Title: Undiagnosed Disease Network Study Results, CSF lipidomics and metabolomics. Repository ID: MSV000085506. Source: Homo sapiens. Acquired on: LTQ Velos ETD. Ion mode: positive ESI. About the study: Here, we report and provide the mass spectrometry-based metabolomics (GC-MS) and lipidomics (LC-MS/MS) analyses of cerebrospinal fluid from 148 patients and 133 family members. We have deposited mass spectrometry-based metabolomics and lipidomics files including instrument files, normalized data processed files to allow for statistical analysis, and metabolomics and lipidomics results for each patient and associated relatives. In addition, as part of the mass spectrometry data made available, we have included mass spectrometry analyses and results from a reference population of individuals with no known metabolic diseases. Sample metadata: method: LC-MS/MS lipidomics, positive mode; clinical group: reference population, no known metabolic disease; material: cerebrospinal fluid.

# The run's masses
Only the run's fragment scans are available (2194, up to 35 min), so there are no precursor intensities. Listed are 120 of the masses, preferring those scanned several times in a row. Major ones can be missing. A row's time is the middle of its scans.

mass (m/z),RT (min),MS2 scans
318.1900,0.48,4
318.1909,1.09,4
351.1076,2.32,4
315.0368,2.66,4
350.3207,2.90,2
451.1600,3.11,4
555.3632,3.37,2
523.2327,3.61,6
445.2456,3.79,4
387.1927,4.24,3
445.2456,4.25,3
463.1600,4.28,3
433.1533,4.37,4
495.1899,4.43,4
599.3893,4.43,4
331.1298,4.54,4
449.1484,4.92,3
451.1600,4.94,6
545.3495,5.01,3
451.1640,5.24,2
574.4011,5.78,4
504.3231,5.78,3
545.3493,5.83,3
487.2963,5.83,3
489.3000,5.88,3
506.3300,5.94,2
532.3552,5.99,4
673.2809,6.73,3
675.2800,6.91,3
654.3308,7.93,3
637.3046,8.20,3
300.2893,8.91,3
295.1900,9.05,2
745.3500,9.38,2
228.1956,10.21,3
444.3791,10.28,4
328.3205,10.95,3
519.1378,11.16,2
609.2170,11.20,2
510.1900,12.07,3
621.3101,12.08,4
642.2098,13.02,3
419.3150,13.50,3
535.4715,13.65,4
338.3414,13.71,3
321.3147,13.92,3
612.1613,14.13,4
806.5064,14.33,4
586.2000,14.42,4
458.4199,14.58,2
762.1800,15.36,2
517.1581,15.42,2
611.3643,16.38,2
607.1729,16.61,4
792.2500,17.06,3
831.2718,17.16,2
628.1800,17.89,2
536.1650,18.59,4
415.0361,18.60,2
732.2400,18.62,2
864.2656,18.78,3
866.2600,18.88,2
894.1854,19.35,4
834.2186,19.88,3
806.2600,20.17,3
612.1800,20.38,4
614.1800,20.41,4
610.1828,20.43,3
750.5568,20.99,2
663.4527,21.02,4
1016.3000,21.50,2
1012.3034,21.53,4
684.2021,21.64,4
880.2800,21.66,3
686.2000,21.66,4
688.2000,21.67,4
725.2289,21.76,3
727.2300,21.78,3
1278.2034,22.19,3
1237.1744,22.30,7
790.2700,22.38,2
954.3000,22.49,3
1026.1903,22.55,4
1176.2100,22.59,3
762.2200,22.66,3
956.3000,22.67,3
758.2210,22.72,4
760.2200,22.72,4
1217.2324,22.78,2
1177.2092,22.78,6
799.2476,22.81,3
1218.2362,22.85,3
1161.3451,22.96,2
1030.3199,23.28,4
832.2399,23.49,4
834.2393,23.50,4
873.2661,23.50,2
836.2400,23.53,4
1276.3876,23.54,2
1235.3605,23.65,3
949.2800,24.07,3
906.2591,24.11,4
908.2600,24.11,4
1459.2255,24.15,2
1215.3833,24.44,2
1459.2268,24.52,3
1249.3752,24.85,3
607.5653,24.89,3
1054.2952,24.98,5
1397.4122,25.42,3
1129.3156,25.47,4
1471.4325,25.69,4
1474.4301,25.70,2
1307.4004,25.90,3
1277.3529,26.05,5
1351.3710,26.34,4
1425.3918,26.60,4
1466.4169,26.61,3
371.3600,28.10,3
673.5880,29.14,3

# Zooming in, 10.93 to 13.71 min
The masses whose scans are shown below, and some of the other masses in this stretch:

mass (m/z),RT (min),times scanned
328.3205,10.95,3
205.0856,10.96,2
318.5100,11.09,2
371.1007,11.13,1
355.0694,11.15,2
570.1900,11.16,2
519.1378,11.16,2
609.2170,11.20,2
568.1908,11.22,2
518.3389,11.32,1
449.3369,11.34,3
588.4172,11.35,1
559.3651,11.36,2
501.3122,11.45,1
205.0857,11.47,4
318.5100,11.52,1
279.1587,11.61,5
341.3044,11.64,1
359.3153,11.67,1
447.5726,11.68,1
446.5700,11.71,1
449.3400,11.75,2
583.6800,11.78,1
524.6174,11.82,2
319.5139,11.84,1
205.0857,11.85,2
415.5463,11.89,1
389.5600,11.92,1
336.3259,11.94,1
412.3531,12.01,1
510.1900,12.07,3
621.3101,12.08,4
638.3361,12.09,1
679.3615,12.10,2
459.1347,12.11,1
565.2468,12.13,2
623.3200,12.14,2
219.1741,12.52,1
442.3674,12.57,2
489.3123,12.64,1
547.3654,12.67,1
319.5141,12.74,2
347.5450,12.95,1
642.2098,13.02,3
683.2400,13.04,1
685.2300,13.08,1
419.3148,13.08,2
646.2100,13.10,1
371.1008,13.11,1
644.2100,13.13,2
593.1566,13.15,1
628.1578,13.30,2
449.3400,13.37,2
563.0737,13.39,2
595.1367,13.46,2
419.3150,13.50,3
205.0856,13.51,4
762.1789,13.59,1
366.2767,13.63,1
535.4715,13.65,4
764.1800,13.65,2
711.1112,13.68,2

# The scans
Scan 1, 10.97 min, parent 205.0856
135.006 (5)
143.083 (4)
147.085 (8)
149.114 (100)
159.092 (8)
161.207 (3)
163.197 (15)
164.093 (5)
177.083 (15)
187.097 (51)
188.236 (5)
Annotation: Best ion formula, uncertain: C12H13O3+. This scan alone may not settle the call. Some main peaks are unassigned, so the spectrum may be mixed.

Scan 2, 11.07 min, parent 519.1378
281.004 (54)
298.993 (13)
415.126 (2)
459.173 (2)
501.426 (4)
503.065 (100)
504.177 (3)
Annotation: Reads as siloxane background ion. This scan alone may not settle the call.

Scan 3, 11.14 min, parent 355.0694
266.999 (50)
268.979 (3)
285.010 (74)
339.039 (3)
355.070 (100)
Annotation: Reads as siloxane background ion.

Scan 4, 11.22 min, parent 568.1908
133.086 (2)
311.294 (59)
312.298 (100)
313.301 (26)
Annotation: Reads as siloxane background ion. This scan alone may not settle the call.

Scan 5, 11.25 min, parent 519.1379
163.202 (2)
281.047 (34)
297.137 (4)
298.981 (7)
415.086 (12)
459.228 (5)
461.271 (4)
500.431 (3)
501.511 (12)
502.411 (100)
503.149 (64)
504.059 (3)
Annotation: Reads as siloxane background ion. This scan alone may not settle the call.

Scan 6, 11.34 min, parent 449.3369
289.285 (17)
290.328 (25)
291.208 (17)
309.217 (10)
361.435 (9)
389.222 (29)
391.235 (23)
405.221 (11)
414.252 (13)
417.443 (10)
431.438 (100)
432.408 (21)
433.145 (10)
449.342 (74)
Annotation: Best ion formula, uncertain: C26H45N2O4+. This scan alone may not settle the call. Some main peaks are unassigned, so the spectrum may be mixed.

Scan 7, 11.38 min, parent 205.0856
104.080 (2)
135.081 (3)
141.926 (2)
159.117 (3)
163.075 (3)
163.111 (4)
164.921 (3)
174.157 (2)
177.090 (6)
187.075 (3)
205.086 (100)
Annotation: Best ion formula, uncertain: C12H13O3+. This scan alone may not settle the call.

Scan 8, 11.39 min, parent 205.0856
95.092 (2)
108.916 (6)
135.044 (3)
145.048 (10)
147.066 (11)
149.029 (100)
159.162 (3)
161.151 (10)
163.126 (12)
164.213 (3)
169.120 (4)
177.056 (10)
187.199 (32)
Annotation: Best ion formula, uncertain: C12H13O3+. This scan alone may not settle the call. Some main peaks are unassigned, so the spectrum may be mixed.

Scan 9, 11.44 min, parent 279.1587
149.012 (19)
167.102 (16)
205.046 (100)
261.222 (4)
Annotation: The ion is C16H23O4+. This scan alone may not settle the call. Some main peaks are unassigned, so the spectrum may be mixed.

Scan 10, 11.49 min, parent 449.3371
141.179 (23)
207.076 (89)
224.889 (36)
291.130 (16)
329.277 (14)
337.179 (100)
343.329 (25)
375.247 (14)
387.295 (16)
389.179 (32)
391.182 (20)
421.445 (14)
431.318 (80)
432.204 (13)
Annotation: Best ion formula, uncertain: C26H45N2O4+. This scan alone may not settle the call. Some main peaks are unassigned, so the spectrum may be mixed.

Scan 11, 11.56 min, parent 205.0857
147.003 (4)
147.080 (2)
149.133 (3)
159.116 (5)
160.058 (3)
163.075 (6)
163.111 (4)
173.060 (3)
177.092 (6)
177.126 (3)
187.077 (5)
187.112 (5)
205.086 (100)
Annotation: Best ion formula, uncertain: C12H13O3+.

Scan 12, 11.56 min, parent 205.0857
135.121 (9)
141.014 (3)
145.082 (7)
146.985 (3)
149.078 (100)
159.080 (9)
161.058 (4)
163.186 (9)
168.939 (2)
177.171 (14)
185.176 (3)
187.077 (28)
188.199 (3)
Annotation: Best ion formula, uncertain: C12H13O3+. This scan alone may not settle the call. Some main peaks are unassigned, so the spectrum may be mixed.

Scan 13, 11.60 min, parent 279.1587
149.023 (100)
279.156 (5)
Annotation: Ion C16H23O4+, likely [M+H]+ of C16H22O4; structure open. Class: Benzene and substituted derivatives.
Annotated peaks:
  279.156: C16H23O4+ precursor
  149.023: C8H5O3+ (loss of C8H18O)

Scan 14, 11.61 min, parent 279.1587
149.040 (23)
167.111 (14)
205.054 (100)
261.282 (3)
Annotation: The ion is C16H23O4+. This scan alone may not settle the call. Some main peaks are unassigned, so the spectrum may be mixed.

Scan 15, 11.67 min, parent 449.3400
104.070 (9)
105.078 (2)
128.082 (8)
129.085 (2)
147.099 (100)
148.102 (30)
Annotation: Best ion formula, uncertain: C26H45N2O4+. This scan alone may not settle the call. Some main peaks are unassigned, so the spectrum may be mixed.

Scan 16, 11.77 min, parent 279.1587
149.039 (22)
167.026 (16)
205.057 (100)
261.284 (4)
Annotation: The ion is C16H23O4+. This scan alone may not settle the call. Some main peaks are unassigned, so the spectrum may be mixed.

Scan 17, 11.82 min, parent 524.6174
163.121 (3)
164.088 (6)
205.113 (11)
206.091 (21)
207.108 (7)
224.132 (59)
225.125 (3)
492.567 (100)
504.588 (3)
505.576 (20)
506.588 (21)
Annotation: Reads as inorganic or metal-containing ion. This scan alone may not settle the call.

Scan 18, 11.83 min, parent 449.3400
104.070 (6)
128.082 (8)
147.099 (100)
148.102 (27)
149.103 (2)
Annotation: Best ion formula, uncertain: C26H45N2O4+. This scan alone may not settle the call. Some main peaks are unassigned, so the spectrum may be mixed.

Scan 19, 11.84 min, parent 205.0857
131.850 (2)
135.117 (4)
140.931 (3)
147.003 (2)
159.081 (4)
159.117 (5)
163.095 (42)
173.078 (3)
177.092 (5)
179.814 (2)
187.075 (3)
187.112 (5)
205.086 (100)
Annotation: Best ion formula, uncertain: C12H13O3+. This scan alone may not settle the call.

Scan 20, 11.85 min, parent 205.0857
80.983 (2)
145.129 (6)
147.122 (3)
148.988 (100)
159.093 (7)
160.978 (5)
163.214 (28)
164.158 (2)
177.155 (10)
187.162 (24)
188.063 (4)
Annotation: Best ion formula, uncertain: C12H13O3+. This scan alone may not settle the call. Some main peaks are unassigned, so the spectrum may be mixed.

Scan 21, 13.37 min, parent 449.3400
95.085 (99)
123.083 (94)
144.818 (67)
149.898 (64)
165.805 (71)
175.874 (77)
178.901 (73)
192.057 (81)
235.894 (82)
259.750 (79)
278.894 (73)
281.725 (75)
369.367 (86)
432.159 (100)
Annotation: Best ion formula, uncertain: C26H45N2O4+. This scan alone may not settle the call.

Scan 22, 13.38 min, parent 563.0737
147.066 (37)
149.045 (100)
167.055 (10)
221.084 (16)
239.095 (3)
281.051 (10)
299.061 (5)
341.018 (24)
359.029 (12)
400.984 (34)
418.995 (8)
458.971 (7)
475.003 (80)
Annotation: Reads as siloxane background ion.

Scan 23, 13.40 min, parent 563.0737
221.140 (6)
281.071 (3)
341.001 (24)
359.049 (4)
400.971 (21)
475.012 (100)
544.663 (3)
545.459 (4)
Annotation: Reads as siloxane background ion. This scan alone may not settle the call.

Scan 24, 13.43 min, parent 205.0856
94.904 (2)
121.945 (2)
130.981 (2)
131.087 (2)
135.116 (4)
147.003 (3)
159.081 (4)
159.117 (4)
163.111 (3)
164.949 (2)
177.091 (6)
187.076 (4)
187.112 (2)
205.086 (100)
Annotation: Best ion formula, uncertain: C12H13O3+.

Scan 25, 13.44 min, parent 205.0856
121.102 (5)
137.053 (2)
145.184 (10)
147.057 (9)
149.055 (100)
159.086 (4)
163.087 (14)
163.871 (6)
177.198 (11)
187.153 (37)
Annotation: Best ion formula, uncertain: C12H13O3+. This scan alone may not settle the call. Some main peaks are unassigned, so the spectrum may be mixed.

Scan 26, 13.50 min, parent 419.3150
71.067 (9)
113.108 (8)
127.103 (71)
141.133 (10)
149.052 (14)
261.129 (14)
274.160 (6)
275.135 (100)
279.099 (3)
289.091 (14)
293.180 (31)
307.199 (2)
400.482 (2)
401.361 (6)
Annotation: Best ion formula, uncertain: C26H43O4+. This scan alone may not settle the call. Some main peaks are unassigned, so the spectrum may be mixed.

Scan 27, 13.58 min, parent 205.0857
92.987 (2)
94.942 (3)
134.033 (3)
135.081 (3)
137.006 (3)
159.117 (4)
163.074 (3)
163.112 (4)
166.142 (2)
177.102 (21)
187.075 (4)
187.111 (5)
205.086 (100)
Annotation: Best ion formula, uncertain: C12H13O3+. This scan alone may not settle the call.

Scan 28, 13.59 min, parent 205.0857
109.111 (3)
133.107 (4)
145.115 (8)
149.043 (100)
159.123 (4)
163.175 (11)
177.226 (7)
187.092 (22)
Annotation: Reads as siloxane background ion.

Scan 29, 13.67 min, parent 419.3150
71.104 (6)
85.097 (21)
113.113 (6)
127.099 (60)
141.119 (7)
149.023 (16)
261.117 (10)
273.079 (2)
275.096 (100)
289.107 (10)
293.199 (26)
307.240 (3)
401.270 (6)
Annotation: The ion is C26H43O4+. This scan alone may not settle the call. Some main peaks are unassigned, so the spectrum may be mixed.

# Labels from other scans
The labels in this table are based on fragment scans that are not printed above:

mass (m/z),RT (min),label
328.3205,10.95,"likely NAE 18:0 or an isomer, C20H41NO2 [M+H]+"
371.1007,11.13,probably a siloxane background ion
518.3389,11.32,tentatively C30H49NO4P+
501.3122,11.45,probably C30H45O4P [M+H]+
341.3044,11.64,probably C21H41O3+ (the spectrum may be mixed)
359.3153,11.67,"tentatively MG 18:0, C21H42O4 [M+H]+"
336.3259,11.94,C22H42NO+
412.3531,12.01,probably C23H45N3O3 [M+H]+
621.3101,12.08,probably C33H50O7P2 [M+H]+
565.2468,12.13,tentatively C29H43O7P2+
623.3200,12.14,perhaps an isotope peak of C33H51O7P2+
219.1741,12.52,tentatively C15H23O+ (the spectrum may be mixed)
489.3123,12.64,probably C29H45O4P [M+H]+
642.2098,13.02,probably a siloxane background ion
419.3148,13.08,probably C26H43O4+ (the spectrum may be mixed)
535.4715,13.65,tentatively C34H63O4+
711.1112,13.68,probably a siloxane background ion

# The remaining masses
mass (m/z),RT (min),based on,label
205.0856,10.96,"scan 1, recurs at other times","tentatively C12H13O3+ (the spectrum may be mixed) (perhaps background, or a peak's tail)"
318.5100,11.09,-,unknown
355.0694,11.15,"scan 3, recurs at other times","probably a siloxane background ion (perhaps background, or a peak's tail)"
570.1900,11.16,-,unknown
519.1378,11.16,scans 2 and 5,probably a siloxane background ion
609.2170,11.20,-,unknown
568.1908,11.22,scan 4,probably a siloxane background ion
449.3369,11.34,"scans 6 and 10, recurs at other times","tentatively C26H45N2O4+ (the spectrum may be mixed) (perhaps background, or a peak's tail)"
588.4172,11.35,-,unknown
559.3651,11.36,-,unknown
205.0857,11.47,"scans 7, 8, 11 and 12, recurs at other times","tentatively C12H13O3+ (perhaps background, or a peak's tail)"
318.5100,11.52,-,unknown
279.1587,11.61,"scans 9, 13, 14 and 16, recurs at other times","probably C16H22O4 [M+H]+ (perhaps background, or a peak's tail)"
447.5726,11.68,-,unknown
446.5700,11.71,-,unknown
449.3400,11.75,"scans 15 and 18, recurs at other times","tentatively C26H45N2O4+ (the spectrum may be mixed) (perhaps background, or a peak's tail)"
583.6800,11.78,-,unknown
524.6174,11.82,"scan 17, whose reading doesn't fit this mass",unknown
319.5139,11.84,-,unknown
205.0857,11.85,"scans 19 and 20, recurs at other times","tentatively C12H13O3+ (perhaps background, or a peak's tail)"
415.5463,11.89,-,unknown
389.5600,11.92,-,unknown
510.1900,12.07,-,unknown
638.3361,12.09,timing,probably [M+NH4]+ of the molecule that gives 621.3101 (C33H50O7P2)
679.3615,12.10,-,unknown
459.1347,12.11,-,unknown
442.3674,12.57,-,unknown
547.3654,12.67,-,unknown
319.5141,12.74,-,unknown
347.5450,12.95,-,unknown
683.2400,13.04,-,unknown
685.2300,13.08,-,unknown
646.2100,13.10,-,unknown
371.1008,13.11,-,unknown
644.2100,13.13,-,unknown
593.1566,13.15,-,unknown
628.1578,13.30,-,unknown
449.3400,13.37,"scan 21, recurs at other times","tentatively C26H45N2O4+ (perhaps background, or a peak's tail)"
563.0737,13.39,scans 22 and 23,probably a siloxane background ion
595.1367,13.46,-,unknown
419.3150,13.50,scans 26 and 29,tentatively C26H43O4+ (the spectrum may be mixed)
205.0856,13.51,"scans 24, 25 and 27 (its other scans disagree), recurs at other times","tentatively C12H13O3+ (perhaps background, or a peak's tail)"
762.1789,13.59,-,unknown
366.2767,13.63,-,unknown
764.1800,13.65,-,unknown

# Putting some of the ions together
- At 12.08 min, 2 masses probably come from one molecule, C33H50O7P2: 621.3101 [M+H]+ and 638.3361 [M+NH4]+.